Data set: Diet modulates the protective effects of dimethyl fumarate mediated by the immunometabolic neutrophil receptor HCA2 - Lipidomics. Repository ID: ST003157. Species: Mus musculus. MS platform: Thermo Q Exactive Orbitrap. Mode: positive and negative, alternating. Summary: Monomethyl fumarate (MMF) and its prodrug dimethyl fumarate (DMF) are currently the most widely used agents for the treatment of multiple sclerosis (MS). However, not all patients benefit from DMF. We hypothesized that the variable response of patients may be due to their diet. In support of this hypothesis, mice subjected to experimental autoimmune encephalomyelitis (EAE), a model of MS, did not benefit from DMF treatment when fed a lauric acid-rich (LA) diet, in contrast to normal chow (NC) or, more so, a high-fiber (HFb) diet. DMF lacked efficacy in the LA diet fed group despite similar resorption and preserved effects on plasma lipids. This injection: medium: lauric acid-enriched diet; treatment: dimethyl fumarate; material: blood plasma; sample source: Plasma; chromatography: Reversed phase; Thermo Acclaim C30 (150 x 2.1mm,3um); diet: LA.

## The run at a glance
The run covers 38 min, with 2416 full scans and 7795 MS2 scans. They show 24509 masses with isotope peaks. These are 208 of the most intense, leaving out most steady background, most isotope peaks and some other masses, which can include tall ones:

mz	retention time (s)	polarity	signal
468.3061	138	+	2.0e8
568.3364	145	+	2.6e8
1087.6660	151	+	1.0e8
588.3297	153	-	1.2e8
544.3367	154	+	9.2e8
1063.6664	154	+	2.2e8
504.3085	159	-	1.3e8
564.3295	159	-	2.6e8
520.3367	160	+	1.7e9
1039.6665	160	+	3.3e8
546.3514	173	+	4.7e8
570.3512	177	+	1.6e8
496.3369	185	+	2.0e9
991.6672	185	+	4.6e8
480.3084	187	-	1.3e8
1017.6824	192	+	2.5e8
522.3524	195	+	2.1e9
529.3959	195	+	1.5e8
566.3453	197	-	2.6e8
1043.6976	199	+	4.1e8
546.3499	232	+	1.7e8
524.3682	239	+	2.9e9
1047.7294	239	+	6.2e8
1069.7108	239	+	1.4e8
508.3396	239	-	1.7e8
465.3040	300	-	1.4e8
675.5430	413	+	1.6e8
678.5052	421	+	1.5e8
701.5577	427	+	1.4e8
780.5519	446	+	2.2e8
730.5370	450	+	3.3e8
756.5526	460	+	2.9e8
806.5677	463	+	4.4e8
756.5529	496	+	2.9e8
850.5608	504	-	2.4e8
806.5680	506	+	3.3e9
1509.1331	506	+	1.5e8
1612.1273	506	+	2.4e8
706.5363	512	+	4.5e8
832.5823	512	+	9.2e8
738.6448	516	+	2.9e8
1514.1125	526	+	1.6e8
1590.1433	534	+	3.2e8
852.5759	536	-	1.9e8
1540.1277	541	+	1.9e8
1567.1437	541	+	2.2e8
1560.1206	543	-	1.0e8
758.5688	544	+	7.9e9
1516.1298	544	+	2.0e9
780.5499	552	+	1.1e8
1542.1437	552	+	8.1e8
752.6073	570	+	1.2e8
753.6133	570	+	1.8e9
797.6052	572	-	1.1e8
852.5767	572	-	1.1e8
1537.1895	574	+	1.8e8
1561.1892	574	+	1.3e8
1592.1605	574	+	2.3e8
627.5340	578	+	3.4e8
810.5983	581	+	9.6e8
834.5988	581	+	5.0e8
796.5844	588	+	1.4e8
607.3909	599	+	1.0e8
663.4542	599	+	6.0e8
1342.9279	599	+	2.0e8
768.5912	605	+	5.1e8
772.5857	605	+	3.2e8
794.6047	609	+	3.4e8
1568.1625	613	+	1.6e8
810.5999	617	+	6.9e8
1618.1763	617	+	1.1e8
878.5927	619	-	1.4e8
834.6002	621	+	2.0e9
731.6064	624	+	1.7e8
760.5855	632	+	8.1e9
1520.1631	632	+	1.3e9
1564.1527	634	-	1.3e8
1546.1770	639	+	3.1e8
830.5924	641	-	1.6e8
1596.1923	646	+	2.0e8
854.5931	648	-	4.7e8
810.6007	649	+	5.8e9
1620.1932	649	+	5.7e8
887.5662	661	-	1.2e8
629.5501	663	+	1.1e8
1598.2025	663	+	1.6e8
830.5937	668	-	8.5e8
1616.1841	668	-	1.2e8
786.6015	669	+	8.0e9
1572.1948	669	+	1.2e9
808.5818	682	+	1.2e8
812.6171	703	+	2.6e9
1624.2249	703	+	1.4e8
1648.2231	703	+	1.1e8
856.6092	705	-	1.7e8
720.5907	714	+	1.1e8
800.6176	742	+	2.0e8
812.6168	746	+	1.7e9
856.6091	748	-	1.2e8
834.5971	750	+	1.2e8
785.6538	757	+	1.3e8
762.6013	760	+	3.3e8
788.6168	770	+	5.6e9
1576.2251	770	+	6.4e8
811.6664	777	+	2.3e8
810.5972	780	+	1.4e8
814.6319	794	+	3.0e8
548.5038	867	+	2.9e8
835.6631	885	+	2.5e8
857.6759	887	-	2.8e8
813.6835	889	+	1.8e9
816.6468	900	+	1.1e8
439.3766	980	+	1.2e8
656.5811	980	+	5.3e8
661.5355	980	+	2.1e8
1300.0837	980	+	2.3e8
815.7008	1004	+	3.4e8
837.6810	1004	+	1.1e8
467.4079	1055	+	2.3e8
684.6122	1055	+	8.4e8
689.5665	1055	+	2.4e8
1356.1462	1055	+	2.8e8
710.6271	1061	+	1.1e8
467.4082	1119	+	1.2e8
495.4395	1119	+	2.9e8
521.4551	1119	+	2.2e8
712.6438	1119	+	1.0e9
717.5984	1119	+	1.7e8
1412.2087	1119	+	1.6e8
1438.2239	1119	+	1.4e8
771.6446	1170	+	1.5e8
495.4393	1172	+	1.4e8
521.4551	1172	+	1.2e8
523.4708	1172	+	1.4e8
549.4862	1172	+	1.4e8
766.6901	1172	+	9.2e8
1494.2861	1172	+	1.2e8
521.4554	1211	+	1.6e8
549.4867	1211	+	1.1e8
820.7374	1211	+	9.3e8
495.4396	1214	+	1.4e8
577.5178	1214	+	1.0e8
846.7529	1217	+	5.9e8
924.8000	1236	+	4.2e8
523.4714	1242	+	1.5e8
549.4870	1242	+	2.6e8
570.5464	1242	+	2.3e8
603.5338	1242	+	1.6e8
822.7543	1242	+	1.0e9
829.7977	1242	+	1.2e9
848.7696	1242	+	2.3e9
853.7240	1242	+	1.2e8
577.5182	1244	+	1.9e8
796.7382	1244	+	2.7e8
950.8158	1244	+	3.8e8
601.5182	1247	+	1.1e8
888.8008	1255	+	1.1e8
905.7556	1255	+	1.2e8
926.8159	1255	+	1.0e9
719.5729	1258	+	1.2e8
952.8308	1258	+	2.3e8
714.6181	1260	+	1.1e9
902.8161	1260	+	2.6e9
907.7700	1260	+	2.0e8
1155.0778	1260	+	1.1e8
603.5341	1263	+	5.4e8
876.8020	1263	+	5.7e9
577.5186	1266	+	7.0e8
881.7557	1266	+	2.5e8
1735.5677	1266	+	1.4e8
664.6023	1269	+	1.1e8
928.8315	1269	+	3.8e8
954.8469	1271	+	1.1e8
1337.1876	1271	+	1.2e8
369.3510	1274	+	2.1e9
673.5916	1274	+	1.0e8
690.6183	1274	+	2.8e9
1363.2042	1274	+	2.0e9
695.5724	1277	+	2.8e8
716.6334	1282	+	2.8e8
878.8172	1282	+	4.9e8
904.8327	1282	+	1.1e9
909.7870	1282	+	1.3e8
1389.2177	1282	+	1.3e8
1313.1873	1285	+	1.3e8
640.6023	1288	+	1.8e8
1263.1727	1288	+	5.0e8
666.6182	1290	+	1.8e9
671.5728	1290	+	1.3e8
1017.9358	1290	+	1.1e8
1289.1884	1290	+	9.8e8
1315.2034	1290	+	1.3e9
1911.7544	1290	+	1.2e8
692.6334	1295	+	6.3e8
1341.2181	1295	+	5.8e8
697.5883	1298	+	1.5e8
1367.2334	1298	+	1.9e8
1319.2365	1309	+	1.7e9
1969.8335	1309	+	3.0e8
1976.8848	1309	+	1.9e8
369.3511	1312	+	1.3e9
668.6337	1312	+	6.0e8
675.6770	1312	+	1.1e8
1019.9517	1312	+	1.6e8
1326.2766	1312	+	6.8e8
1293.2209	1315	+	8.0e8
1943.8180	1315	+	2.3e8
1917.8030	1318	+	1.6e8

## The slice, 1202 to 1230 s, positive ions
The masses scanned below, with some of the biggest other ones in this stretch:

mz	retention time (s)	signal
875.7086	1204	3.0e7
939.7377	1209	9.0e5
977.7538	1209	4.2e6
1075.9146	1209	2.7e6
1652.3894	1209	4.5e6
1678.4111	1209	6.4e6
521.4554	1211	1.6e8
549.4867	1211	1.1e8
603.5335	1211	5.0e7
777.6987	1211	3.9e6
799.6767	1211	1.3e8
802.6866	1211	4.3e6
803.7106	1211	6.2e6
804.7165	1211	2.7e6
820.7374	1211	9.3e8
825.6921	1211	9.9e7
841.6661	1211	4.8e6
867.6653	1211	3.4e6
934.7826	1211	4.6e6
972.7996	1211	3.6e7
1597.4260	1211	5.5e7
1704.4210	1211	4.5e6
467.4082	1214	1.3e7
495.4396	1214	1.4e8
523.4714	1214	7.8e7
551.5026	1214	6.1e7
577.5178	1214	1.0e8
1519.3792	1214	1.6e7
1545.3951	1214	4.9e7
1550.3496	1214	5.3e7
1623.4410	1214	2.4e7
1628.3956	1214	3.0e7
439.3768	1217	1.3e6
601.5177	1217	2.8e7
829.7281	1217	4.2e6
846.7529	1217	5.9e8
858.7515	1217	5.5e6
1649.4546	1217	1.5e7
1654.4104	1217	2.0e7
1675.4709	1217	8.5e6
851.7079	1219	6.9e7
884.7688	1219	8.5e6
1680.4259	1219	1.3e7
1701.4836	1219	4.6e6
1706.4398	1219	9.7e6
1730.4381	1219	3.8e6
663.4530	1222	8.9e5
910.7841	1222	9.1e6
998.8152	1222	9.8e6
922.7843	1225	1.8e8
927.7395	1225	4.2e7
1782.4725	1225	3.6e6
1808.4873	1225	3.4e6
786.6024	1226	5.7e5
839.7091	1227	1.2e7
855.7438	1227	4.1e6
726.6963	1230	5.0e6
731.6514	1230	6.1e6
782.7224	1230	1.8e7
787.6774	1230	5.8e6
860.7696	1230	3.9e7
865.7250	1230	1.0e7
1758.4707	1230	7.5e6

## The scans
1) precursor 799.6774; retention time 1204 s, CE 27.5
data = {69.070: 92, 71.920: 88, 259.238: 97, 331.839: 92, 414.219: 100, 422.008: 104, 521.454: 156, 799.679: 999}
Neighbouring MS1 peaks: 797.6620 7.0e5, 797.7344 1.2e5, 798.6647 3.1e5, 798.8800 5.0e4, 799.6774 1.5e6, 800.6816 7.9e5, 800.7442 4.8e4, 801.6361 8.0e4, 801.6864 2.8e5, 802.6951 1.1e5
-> Composition C49H92NaO6+; not identified further. This ion alone may not settle the call.

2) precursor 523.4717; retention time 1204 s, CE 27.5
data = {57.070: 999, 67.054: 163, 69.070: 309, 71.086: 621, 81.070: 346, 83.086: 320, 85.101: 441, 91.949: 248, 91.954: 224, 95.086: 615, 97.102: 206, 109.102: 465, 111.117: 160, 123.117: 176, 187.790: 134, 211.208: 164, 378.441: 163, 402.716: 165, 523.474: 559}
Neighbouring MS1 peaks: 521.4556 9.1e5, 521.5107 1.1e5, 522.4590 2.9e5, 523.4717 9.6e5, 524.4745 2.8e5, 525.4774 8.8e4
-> C33H63O4+; most likely C33H64O5 as [M+H-H2O]+. No structure assigned. Estimated probability 0.93. Likely class: Glycerolipids.
Annotated peaks: 57.070 = C4H9+; 67.054 = C5H7+; 69.070 = C5H9+; 71.086 = C5H11+; 81.070 = C6H9+; 83.086 = C6H11+; 85.101 = C6H13+; 95.086 = C7H11+; 97.102 = C7H13+; 109.102 = C8H13+; 111.117 = C8H15+; 123.117 = C9H15+; 211.208 = C14H27O+; 523.474 = C33H63O4+ (precursor)

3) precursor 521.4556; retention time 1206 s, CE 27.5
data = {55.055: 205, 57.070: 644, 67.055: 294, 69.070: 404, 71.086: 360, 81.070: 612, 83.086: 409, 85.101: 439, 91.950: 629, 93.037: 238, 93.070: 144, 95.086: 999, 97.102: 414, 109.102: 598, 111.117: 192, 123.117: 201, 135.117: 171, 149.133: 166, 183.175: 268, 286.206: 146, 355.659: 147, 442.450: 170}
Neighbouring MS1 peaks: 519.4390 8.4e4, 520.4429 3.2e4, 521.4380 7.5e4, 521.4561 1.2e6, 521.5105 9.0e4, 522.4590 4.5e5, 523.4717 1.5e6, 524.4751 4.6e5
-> Comes out with scan 1, whose fragments include this mass, so it may be a piece broken off in the ion source. From this scan alone: Fragments with one fitting formula: 149.133 C11H17+, 135.117 C10H15+, 123.117 C9H15+, 111.117 C8H15+, 109.102 C8H13+, 97.102 C7H13+, 95.086 C7H11+, 93.070 C7H9+, 85.101 C6H13+, 83.086 C6H11+, 81.070 C6H9+, 71.086 C5H11+, 69.070 C5H9+, 67.055 C5H7+, 57.070 C4H9+, 55.055 C4H7+. Formula: undetermined. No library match.

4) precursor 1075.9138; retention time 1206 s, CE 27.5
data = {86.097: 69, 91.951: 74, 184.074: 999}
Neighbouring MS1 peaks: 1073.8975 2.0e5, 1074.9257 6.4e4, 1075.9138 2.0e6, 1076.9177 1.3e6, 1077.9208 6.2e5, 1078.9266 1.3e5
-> [M+H]+ of C65H123N2O7P; a weak lead is CCCCCC=CCC=CCCCCCCCCCCCC(=O)NC(COP(=O)([O-])OCC[N+](C)(C)C)C(C=CCCCCCCCCCCCCC)OC(=O)CCCCCCCCCC=CCCCCCCCC or something close to it. Estimated probability 0.51.
Annotated peaks: 86.097 = C5H12N+; 184.074 = C5H15NO4P+

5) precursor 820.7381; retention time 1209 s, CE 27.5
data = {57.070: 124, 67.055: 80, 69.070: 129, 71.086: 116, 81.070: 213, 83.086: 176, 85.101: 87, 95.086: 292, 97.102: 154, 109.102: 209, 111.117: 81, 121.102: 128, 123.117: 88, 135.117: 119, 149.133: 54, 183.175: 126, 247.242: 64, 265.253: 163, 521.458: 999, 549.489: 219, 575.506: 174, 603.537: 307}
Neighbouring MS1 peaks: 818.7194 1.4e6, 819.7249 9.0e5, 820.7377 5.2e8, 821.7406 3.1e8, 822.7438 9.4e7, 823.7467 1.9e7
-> [M+NH4]+ of TG 48:2, C51H94O6 (rule-based lipid annotation). Sum composition; the individual chains are not resolved.
Annotated peaks: 57.070 = C4H9+; 67.055 = C5H7+; 69.070 = C5H9+; 71.086 = C5H11+; 81.070 = C6H9+; 83.086 = C6H11+; 85.101 = C6H13+; 95.086 = C7H11+; 97.102 = C7H13+; 109.102 = C8H13+; 111.117 = C8H15+; 121.102 = C9H13+; 123.117 = C9H15+; 135.117 = C10H15+; 149.133 = C11H17+; 183.175 = C12H23O+; 247.242 = C18H31+; 265.253 = C18H33O+; 521.458 = C33H61O4+; 549.489 = C35H65O4+; 575.506 = C37H67O4+; 603.537 = C39H71O4+

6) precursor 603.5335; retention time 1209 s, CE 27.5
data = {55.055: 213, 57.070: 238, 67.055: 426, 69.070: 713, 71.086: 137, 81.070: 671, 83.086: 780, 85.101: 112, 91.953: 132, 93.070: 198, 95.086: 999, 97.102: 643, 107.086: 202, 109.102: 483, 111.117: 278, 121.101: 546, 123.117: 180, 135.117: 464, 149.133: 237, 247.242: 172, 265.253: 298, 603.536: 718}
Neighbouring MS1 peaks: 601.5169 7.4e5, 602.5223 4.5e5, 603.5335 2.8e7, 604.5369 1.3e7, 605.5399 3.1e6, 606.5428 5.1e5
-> C39H71O4+; most likely C39H72O5 as [M+H-H2O]+. No structure assigned. Estimated probability 0.95. Likely class: Glycerolipids.
Annotated peaks: 55.055 = C4H7+; 57.070 = C4H9+; 67.055 = C5H7+; 69.070 = C5H9+; 71.086 = C5H11+; 81.070 = C6H9+; 83.086 = C6H11+; 85.101 = C6H13+; 93.070 = C7H9+; 95.086 = C7H11+; 97.102 = C7H13+; 107.086 = C8H11+; 109.102 = C8H13+; 111.117 = C8H15+; 121.101 = C9H13+; 123.117 = C9H15+; 135.117 = C10H15+; 149.133 = C11H17+; 247.242 = C18H31+; 265.253 = C18H33O+; 603.536 = C39H71O4+ (precursor)

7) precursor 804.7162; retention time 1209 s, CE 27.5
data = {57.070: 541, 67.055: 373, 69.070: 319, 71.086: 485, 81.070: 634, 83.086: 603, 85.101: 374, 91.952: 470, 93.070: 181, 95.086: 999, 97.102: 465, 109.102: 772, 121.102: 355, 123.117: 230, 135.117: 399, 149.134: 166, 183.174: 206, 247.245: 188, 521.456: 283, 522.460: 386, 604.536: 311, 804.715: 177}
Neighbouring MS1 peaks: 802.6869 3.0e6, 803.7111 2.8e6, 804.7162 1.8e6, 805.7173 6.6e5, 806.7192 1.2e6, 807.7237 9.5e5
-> Tentative composition C51H95O6+.

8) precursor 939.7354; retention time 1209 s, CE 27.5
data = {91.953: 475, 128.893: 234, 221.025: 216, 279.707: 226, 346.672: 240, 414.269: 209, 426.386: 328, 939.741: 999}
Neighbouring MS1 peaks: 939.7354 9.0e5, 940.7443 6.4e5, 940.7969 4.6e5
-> Tentative composition C60H100NaO6+. This ion alone may not settle the call.

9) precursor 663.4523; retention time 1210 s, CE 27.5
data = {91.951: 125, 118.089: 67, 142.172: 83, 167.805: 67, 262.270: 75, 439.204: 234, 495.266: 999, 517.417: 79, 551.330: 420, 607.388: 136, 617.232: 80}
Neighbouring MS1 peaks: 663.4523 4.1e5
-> Likely Tris(2,4-di-tert-butylphenyl)phosphate, CC(C)(C)c1ccc(OP(=O)(Oc2ccc(C(C)(C)C)cc2C(C)(C)C)Oc2ccc(C(C)(C)C)cc2C(C)(C)C)c(C(C)(C)C)c1 or a close isomer (C42H63O4P, [M+H]+). Estimated probability 0.73. Likely class: Organic phosphoric acids and derivatives.
Ranked candidates for C42H63O4P [M+H]+: 0.39 Tris(2,4-di-tert-butylphenyl)phosphate, CC(C)(C)c1ccc(OP(=O)(Oc2ccc(C(C)(C)C)cc2C(C)(C)C)Oc2ccc(C(C)(C)C)cc2C(C)(C)C)c(C(C)(C)C)c1; 0.04 tris(3,5-ditert-butylphenyl) phosphate, CC(C)(C)c1cc(OP(=O)(Oc2cc(C(C)(C)C)cc(C(C)(C)C)c2)Oc2cc(C(C)(C)C)cc(C(C)(C)C)c2)cc(C(C)(C)C)c1; 0.57 other
Annotated peaks: 439.204 = C26H32O4P+; 495.266 = C30H40O4P+ (C12H24 lost); 551.330 = C34H48O4P+ (C8H16 lost); 607.388 = C38H56O4P+ (C4H8 lost)

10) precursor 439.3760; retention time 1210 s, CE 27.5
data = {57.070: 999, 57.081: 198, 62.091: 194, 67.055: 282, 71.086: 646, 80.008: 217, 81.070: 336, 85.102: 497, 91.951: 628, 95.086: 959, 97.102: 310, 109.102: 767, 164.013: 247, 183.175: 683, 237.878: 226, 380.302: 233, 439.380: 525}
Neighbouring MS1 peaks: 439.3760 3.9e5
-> C27H51O4+; most likely C27H52O5 as [M+H-H2O]+. No structure assigned. Estimated probability 0.89. Likely class: Glycerolipids.
Annotated peaks: 57.070 = C4H9+; 67.055 = C5H7+; 71.086 = C5H11+; 81.070 = C6H9+; 85.102 = C6H13+; 95.086 = C7H11+; 97.102 = C7H13+; 109.102 = C8H13+; 183.175 = C12H23O+; 439.380 = C27H51O4+ (precursor)

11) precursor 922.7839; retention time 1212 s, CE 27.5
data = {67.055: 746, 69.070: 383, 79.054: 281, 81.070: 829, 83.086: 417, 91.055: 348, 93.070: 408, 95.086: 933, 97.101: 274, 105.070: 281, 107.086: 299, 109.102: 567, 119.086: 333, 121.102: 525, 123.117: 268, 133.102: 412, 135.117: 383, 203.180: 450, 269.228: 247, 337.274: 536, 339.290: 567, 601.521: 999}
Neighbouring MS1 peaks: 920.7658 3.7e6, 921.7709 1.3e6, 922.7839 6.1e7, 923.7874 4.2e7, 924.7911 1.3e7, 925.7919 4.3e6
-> Lipid: TG 56:7 (C59H100O6, [M+NH4]+).
Annotated peaks: 67.055 = C5H7+; 69.070 = C5H9+; 79.054 = C6H7+; 81.070 = C6H9+; 83.086 = C6H11+; 91.055 = C7H7+; 93.070 = C7H9+; 95.086 = C7H11+; 97.101 = C7H13+; 105.070 = C8H9+; 107.086 = C8H11+; 109.102 = C8H13+; 119.086 = C9H11+; 121.102 = C9H13+; 123.117 = C9H15+; 133.102 = C10H13+; 135.117 = C10H15+; 203.180 = C15H23+; 269.228 = C20H29+; 337.274 = C21H37O3+; 339.290 = C21H39O3+; 601.521 = C39H69O4+

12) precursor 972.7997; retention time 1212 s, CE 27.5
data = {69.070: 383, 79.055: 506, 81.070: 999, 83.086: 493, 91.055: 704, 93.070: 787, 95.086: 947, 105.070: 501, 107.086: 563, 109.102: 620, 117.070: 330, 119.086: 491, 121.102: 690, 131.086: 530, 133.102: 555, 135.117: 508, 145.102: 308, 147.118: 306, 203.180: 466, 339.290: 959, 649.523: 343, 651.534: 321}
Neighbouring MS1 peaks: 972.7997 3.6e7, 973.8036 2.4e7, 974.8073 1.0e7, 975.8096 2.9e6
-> triacylglycerol; TG 60:10; C63H102O6; [M+NH4]+. Sum composition; the individual chains are not resolved.
Annotated peaks: 69.070 = C5H9+; 79.055 = C6H7+; 81.070 = C6H9+; 83.086 = C6H11+; 91.055 = C7H7+; 93.070 = C7H9+; 95.086 = C7H11+; 105.070 = C8H9+; 107.086 = C8H11+; 109.102 = C8H13+; 117.070 = C9H9+; 119.086 = C9H11+; 121.102 = C9H13+; 131.086 = C10H11+; 133.102 = C10H13+; 135.117 = C10H15+; 145.102 = C11H13+; 147.118 = C11H15+; 203.180 = C15H23+; 339.290 = C21H39O3+; 649.523 = C43H69O4+; 651.534 = C43H71O4+

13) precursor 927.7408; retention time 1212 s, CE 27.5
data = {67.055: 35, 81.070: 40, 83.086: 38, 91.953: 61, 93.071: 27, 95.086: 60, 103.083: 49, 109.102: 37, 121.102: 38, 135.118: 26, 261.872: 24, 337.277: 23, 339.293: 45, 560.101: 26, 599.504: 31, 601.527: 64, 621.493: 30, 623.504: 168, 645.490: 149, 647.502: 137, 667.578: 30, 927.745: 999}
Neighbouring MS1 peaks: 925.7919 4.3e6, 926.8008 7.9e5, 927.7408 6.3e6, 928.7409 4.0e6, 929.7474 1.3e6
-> Comes out with scan 11, and together they fit one molecule, C59H100O6, as [M+NH4]+ there and [M+Na]+ here. That would make the ion C59H100NaO6+.
Annotated peaks: 67.055 = C5H7+; 81.070 = C6H9+; 83.086 = C6H11+; 93.071 = C7H9+; 95.086 = C7H11+; 109.102 = C8H13+; 121.102 = C9H13+; 135.118 = C10H15+; 337.277 = C21H37O3+; 339.293 = C21H39O3+; 621.493 = C41H65O4+; 927.745 = C59H100NaO6+ (precursor)

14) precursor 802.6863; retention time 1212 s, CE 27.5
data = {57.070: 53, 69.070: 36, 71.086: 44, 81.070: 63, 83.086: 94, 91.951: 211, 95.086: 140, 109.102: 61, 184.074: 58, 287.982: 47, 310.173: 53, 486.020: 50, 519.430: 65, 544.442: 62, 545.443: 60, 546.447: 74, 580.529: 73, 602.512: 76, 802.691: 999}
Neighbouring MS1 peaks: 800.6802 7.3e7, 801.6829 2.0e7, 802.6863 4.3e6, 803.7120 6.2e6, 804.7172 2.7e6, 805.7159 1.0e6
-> Tentative composition C48H93NNaO6+. This ion alone may not settle the call. Estimated probability 0.79.
Annotated peaks: 57.070 = C4H9+; 69.070 = C5H9+; 71.086 = C5H11+; 81.070 = C6H9+; 83.086 = C6H11+; 95.086 = C7H11+; 109.102 = C8H13+; 546.447 = C32H61NNaO4+; 602.512 = C36H69NNaO4+; 802.691 = C48H93NNaO6+ (precursor)

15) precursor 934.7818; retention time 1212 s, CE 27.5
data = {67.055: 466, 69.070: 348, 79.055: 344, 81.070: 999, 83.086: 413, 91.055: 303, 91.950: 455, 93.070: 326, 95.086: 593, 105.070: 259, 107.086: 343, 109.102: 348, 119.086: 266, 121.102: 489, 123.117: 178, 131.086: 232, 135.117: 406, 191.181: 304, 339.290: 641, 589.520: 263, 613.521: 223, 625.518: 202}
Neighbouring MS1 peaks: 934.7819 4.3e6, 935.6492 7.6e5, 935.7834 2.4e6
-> Tentative composition C60H104NO6+. Estimated probability 0.50.
Annotated peaks: 67.055 = C5H7+; 69.070 = C5H9+; 79.055 = C6H7+; 81.070 = C6H9+; 83.086 = C6H11+; 91.055 = C7H7+; 93.070 = C7H9+; 95.086 = C7H11+; 105.070 = C8H9+; 107.086 = C8H11+; 109.102 = C8H13+; 119.086 = C9H11+; 121.102 = C9H13+; 123.117 = C9H15+; 131.086 = C10H11+; 135.117 = C10H15+; 191.181 = C14H23+; 339.290 = C21H39O3+; 589.520 = C38H69O4+; 613.521 = C40H69O4+; 625.518 = C41H69O4+

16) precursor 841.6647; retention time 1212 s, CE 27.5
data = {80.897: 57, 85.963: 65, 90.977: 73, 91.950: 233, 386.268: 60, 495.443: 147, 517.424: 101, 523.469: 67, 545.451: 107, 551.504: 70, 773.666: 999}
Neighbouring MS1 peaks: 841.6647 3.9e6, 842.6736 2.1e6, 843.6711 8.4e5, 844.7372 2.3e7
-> Elutes with scan 5, and the two masses fit one molecule, C51H94O6, as [M+NH4]+ there and [M+K]+ here. That would make the ion C51H94KO6+.
Annotated peaks: 495.443 = C31H59O4+; 517.424 = C33H57O4+; 523.469 = C35H64K+; 551.504 = C35H67O4+

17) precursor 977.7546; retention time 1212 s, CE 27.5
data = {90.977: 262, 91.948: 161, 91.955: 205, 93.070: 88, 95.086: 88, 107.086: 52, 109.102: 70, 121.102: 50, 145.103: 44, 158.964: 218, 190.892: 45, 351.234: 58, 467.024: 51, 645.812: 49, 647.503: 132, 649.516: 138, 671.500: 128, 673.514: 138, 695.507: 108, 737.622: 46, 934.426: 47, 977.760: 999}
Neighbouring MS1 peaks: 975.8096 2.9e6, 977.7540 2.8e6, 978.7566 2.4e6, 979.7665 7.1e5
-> Comes out with scan 12, and together they fit one molecule, C63H102O6, as [M+NH4]+ there and [M+Na]+ here. So this ion is probably C63H102NaO6+.
Annotated peaks: 93.070 = C7H9+; 95.086 = C7H11+; 107.086 = C8H11+; 109.102 = C8H13+; 121.102 = C9H13+; 673.514 = C43H70NaO4+; 977.760 = C63H102NaO6+ (precursor)

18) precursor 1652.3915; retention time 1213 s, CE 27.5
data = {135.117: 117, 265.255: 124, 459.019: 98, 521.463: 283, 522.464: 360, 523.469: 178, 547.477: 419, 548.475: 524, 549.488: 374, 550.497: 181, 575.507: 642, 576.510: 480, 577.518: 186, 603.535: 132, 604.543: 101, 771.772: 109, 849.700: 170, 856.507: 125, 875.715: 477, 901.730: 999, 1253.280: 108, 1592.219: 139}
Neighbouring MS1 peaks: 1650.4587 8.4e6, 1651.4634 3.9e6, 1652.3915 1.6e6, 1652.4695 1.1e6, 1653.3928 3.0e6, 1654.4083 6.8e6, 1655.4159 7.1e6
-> Tentative composition C104H188NaO12+. This ion alone may not settle the call. Some main peaks are unassigned, so the spectrum may be mixed.

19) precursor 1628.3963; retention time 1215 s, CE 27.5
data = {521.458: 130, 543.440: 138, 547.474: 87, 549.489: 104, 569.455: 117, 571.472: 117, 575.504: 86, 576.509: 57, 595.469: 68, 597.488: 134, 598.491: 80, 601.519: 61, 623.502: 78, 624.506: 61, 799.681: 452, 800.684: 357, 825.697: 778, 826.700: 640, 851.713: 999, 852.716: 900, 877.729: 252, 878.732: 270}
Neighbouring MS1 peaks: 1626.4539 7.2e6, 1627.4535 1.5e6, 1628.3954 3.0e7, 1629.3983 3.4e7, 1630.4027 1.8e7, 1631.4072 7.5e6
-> Appears at about the same time as scan 5, and together they fit one molecule, C51H94O6, as [M+NH4]+ there and [2M+Na]+ here. So this ion is probably C102H188NaO12+.

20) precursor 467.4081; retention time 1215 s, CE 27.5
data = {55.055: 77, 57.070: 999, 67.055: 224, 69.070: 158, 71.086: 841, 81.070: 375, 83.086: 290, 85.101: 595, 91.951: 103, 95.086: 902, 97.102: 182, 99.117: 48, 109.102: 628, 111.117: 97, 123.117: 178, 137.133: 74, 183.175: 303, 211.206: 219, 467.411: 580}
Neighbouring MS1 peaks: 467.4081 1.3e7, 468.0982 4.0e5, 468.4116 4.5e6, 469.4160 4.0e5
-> Tentative composition C29H55O4+.
Annotated peaks: 55.055 = C4H7+; 57.070 = C4H9+; 67.055 = C5H7+; 69.070 = C5H9+; 71.086 = C5H11+; 81.070 = C6H9+; 83.086 = C6H11+; 85.101 = C6H13+; 95.086 = C7H11+; 97.102 = C7H13+; 99.117 = C7H15+; 109.102 = C8H13+; 111.117 = C8H15+; 123.117 = C9H15+; 137.133 = C10H17+; 183.175 = C12H23O+; 211.206 = C14H27O+; 467.411 = C29H55O4+ (precursor)

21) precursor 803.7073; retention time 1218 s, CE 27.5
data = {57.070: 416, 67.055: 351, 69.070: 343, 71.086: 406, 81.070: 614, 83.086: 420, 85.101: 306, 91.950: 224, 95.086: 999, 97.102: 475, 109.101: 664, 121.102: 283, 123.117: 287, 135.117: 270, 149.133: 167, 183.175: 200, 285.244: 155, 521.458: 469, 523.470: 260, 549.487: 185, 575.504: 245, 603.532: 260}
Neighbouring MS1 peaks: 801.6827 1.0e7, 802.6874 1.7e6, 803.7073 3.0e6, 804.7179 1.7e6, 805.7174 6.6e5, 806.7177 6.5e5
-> Comes out with scan 5, and the two masses fit one molecule, C51H94O6, as [M+NH4]+ there and [M+H]+ here. The ion is then C51H95O6+.
Annotated peaks: 57.070 = C4H9+; 67.055 = C5H7+; 69.070 = C5H9+; 71.086 = C5H11+; 81.070 = C6H9+; 83.086 = C6H11+; 85.101 = C6H13+; 95.086 = C7H11+; 97.102 = C7H13+; 109.101 = C8H13+; 121.102 = C9H13+; 123.117 = C9H15+; 135.117 = C10H15+; 149.133 = C11H17+; 183.175 = C12H23O+; 285.244 = C17H33O3+; 521.458 = C33H61O4+; 523.470 = C33H63O4+; 549.487 = C35H65O4+; 575.504 = C37H67O4+; 603.532 = C39H71O4+

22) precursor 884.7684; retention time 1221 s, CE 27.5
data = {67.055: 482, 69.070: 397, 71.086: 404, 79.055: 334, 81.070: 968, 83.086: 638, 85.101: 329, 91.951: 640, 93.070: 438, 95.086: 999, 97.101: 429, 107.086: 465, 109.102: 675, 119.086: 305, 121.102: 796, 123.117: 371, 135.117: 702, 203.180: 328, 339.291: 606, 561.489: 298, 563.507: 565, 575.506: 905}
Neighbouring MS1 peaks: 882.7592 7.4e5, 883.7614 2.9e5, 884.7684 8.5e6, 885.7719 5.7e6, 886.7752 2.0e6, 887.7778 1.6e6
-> Level 3: TG 53:5 | C56H98O6 | [M+NH4]+.
Annotated peaks: 67.055 = C5H7+; 69.070 = C5H9+; 71.086 = C5H11+; 79.055 = C6H7+; 81.070 = C6H9+; 83.086 = C6H11+; 85.101 = C6H13+; 93.070 = C7H9+; 95.086 = C7H11+; 97.101 = C7H13+; 107.086 = C8H11+; 109.102 = C8H13+; 119.086 = C9H11+; 121.102 = C9H13+; 123.117 = C9H15+; 135.117 = C10H15+; 203.180 = C15H23+; 339.291 = C21H39O3+; 561.489 = C36H65O4+; 563.507 = C36H67O4+; 575.506 = C37H67O4+

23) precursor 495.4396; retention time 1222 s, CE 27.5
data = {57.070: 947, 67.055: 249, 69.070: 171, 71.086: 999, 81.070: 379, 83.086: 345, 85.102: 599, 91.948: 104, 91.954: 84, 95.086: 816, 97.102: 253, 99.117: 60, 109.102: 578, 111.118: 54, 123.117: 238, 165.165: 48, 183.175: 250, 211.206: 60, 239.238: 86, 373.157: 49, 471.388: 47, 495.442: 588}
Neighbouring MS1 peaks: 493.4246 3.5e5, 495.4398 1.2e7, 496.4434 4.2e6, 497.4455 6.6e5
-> Composition C31H59O4+; not identified further. Estimated probability 1.00. Likely class: Glycerolipids. May be an in-source fragment.
Annotated peaks: 57.070 = C4H9+; 67.055 = C5H7+; 69.070 = C5H9+; 71.086 = C5H11+; 81.070 = C6H9+; 83.086 = C6H11+; 85.102 = C6H13+; 95.086 = C7H11+; 97.102 = C7H13+; 99.117 = C7H15+; 109.102 = C8H13+; 111.118 = C8H15+; 123.117 = C9H15+; 165.165 = C12H21+; 183.175 = C12H23O+; 211.206 = C14H27O+; 239.238 = C16H31O+; 495.442 = C31H59O4+ (precursor)

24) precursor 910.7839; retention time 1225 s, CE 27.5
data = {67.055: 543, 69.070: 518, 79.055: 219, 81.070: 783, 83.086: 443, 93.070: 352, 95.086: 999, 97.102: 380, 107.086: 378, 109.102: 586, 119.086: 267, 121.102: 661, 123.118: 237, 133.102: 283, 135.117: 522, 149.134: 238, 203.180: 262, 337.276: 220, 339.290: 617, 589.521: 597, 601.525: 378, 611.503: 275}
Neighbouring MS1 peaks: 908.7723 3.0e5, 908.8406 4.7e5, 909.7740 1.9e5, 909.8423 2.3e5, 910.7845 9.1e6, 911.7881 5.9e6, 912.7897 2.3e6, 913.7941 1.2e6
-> C58H104NO6+; most likely C58H100O6 as [M+NH4]+. No structure assigned. Estimated probability 0.99. Likely class: Glycerolipids.
Annotated peaks: 67.055 = C5H7+; 69.070 = C5H9+; 79.055 = C6H7+; 81.070 = C6H9+; 83.086 = C6H11+; 93.070 = C7H9+; 95.086 = C7H11+; 97.102 = C7H13+; 107.086 = C8H11+; 109.102 = C8H13+; 119.086 = C9H11+; 121.102 = C9H13+; 123.118 = C9H15+; 133.102 = C10H13+; 135.117 = C10H15+; 149.134 = C11H17+; 203.180 = C15H23+; 337.276 = C21H37O3+; 339.290 = C21H39O3+; 589.521 = C38H69O4+; 601.525 = C39H69O4+; 611.503 = C40H67O4+

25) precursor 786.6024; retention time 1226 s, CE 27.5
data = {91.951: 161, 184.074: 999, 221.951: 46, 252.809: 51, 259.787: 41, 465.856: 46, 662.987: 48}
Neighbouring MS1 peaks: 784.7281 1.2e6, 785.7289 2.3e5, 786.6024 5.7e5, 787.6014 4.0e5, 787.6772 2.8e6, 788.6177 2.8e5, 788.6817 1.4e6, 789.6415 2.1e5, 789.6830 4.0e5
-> Fragments are those of a phosphatidylcholine. Mass fits PC 36:2, C44H84NO8P, as [M+H]+.
Annotated peaks: 184.074 = C5H15NO4P+

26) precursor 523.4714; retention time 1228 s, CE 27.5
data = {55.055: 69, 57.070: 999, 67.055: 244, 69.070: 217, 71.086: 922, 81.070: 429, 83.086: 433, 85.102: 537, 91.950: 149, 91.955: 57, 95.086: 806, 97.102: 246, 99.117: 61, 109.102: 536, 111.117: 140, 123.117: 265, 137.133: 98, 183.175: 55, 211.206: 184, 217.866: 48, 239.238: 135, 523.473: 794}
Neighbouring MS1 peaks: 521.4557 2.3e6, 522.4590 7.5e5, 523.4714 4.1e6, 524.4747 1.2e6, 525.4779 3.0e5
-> C33H63O4+; most likely C33H64O5 as [M+H-H2O]+. No structure assigned. Estimated probability 0.94. Likely class: Glycerolipids.
Annotated peaks: 55.055 = C4H7+; 57.070 = C4H9+; 67.055 = C5H7+; 69.070 = C5H9+; 71.086 = C5H11+; 81.070 = C6H9+; 83.086 = C6H11+; 85.102 = C6H13+; 95.086 = C7H11+; 97.102 = C7H13+; 99.117 = C7H15+; 109.102 = C8H13+; 111.117 = C8H15+; 123.117 = C9H15+; 137.133 = C10H17+; 183.175 = C12H23O+; 211.206 = C14H27O+; 239.238 = C16H31O+; 523.473 = C33H63O4+ (precursor)

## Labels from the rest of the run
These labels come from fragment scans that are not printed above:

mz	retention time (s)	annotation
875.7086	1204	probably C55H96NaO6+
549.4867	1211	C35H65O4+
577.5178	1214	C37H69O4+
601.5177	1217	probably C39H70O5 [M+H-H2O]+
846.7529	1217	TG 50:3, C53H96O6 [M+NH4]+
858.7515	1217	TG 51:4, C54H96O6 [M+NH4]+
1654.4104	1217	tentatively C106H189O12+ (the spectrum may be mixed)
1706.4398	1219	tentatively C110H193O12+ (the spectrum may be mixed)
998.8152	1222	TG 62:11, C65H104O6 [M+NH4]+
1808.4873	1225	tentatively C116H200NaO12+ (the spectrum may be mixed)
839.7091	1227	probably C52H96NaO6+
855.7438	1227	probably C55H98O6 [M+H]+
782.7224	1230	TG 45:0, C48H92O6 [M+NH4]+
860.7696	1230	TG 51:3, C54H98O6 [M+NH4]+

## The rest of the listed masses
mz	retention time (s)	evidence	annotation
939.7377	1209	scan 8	tentatively C60H100NaO6+
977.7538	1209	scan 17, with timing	probably [M+Na]+ of the molecule that gives 972.7996 (TG 60:10)
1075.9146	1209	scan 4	tentatively CCCCCC=CCC=CCCCCCCCCCCCC(=O)NC(COP(=O)([O-])OCC[N+](C)(C)C)C(C=CCCCCCCCCCCCCC)OC(=O)CCCCCCCCCC=CCCCCCCCC or an isomer, C65H123N2O7P [M+H]+
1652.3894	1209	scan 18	tentatively C104H188NaO12+ (the spectrum may be mixed)
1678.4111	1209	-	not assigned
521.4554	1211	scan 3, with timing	probably an in-source fragment of the molecule that gives 799.6767 (C49H92NaO6+)
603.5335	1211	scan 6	probably C39H72O5 [M+H-H2O]+
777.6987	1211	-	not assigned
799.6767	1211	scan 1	probably C49H92NaO6+
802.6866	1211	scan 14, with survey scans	probably an isotope peak of 799.6767, and not the ion that its scan alone suggests
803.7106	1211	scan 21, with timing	probably [M+H]+ of the molecule that gives 820.7374 (TG 48:2)
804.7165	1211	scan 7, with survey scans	probably an isotope peak of 803.7106
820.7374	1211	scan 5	TG 48:2, C51H94O6 [M+NH4]+
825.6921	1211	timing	probably [M+Na]+ of the molecule that gives 820.7374 (TG 48:2)
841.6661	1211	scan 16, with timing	probably [M+K]+ of the molecule that gives 820.7374 (TG 48:2)
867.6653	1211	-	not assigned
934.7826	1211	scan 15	tentatively C60H104NO6+
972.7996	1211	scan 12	TG 60:10, C63H102O6 [M+NH4]+
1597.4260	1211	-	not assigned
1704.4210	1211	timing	probably [2M+Na]+ of the molecule that gives 858.7515 (TG 51:4)
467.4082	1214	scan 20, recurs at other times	tentatively C29H55O4+ (perhaps background, or a peak's tail)
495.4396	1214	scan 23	C31H59O4+
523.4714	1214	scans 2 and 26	probably C33H64O5 [M+H-H2O]+
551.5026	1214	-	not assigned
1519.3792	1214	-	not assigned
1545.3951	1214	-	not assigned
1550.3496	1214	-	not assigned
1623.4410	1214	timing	probably [2M+NH4]+ of the molecule that gives 820.7374 (TG 48:2)
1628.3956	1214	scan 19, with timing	probably [2M+Na]+ of the molecule that gives 820.7374 (TG 48:2)
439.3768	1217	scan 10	probably C27H52O5 [M+H-H2O]+
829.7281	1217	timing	probably [M+H]+ of the molecule that gives 846.7529 (TG 50:3)
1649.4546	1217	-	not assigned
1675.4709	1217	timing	probably [2M+NH4]+ of the molecule that gives 846.7529 (TG 50:3)
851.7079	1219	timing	probably [M+Na]+ of the molecule that gives 846.7529 (TG 50:3)
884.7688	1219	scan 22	TG 53:5, C56H98O6 [M+NH4]+
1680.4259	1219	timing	probably [2M+Na]+ of the molecule that gives 846.7529 (TG 50:3)
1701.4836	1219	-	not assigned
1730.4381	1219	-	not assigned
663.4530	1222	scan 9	likely Tris(2,4-di-tert-butylphenyl)phosphate or an isomer, C42H63O4P [M+H]+, usually a lab contaminant
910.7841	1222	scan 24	probably C58H100O6 [M+NH4]+
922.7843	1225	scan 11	TG 56:7, C59H100O6 [M+NH4]+
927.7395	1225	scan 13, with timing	probably [M+Na]+ of the molecule that gives 922.7843 (TG 56:7)
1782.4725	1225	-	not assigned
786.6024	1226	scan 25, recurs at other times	PC 36:2, C44H84NO8P [M+H]+ (perhaps background, or a peak's tail)
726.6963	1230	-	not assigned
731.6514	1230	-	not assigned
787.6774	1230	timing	probably [M+Na]+ of the molecule that gives 782.7224 (TG 45:0)
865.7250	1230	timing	probably [M+Na]+ of the molecule that gives 860.7696 (TG 51:3)
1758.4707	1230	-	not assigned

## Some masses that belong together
- At 1211 s, 6 masses probably come from one molecule, TG 48:2 (C51H94O6): 820.7374 [M+NH4]+, 803.7106 [M+H]+, 825.6921 [M+Na]+, 841.6661 [M+K]+, 1628.3956 [2M+Na]+ and 1623.4410 [2M+NH4]+.
- At 1211 s, 2 masses probably come from one molecule, TG 60:10 (C63H102O6): 972.7996 [M+NH4]+ and 977.7538 [M+Na]+.
- At 1217 s, 5 masses probably come from one molecule, TG 50:3 (C53H96O6): 846.7529 [M+NH4]+, 829.7281 [M+H]+, 851.7079 [M+Na]+, 1680.4259 [2M+Na]+ and 1675.4709 [2M+NH4]+.
- At 1217 s, 2 masses probably come from one molecule, TG 51:4 (C54H96O6): 858.7515 [M+NH4]+ and 1704.4210 [2M+Na]+.
- At 1225 s, 2 masses probably come from one molecule, TG 56:7 (C59H100O6): 922.7843 [M+NH4]+ and 927.7395 [M+Na]+.
- At 1230 s, 2 masses probably come from one molecule, TG 51:3 (C54H98O6): 860.7696 [M+NH4]+ and 865.7250 [M+Na]+.
- At 1230 s, 2 masses probably come from one molecule, TG 45:0 (C48H92O6): 782.7224 [M+NH4]+ and 787.6774 [M+Na]+.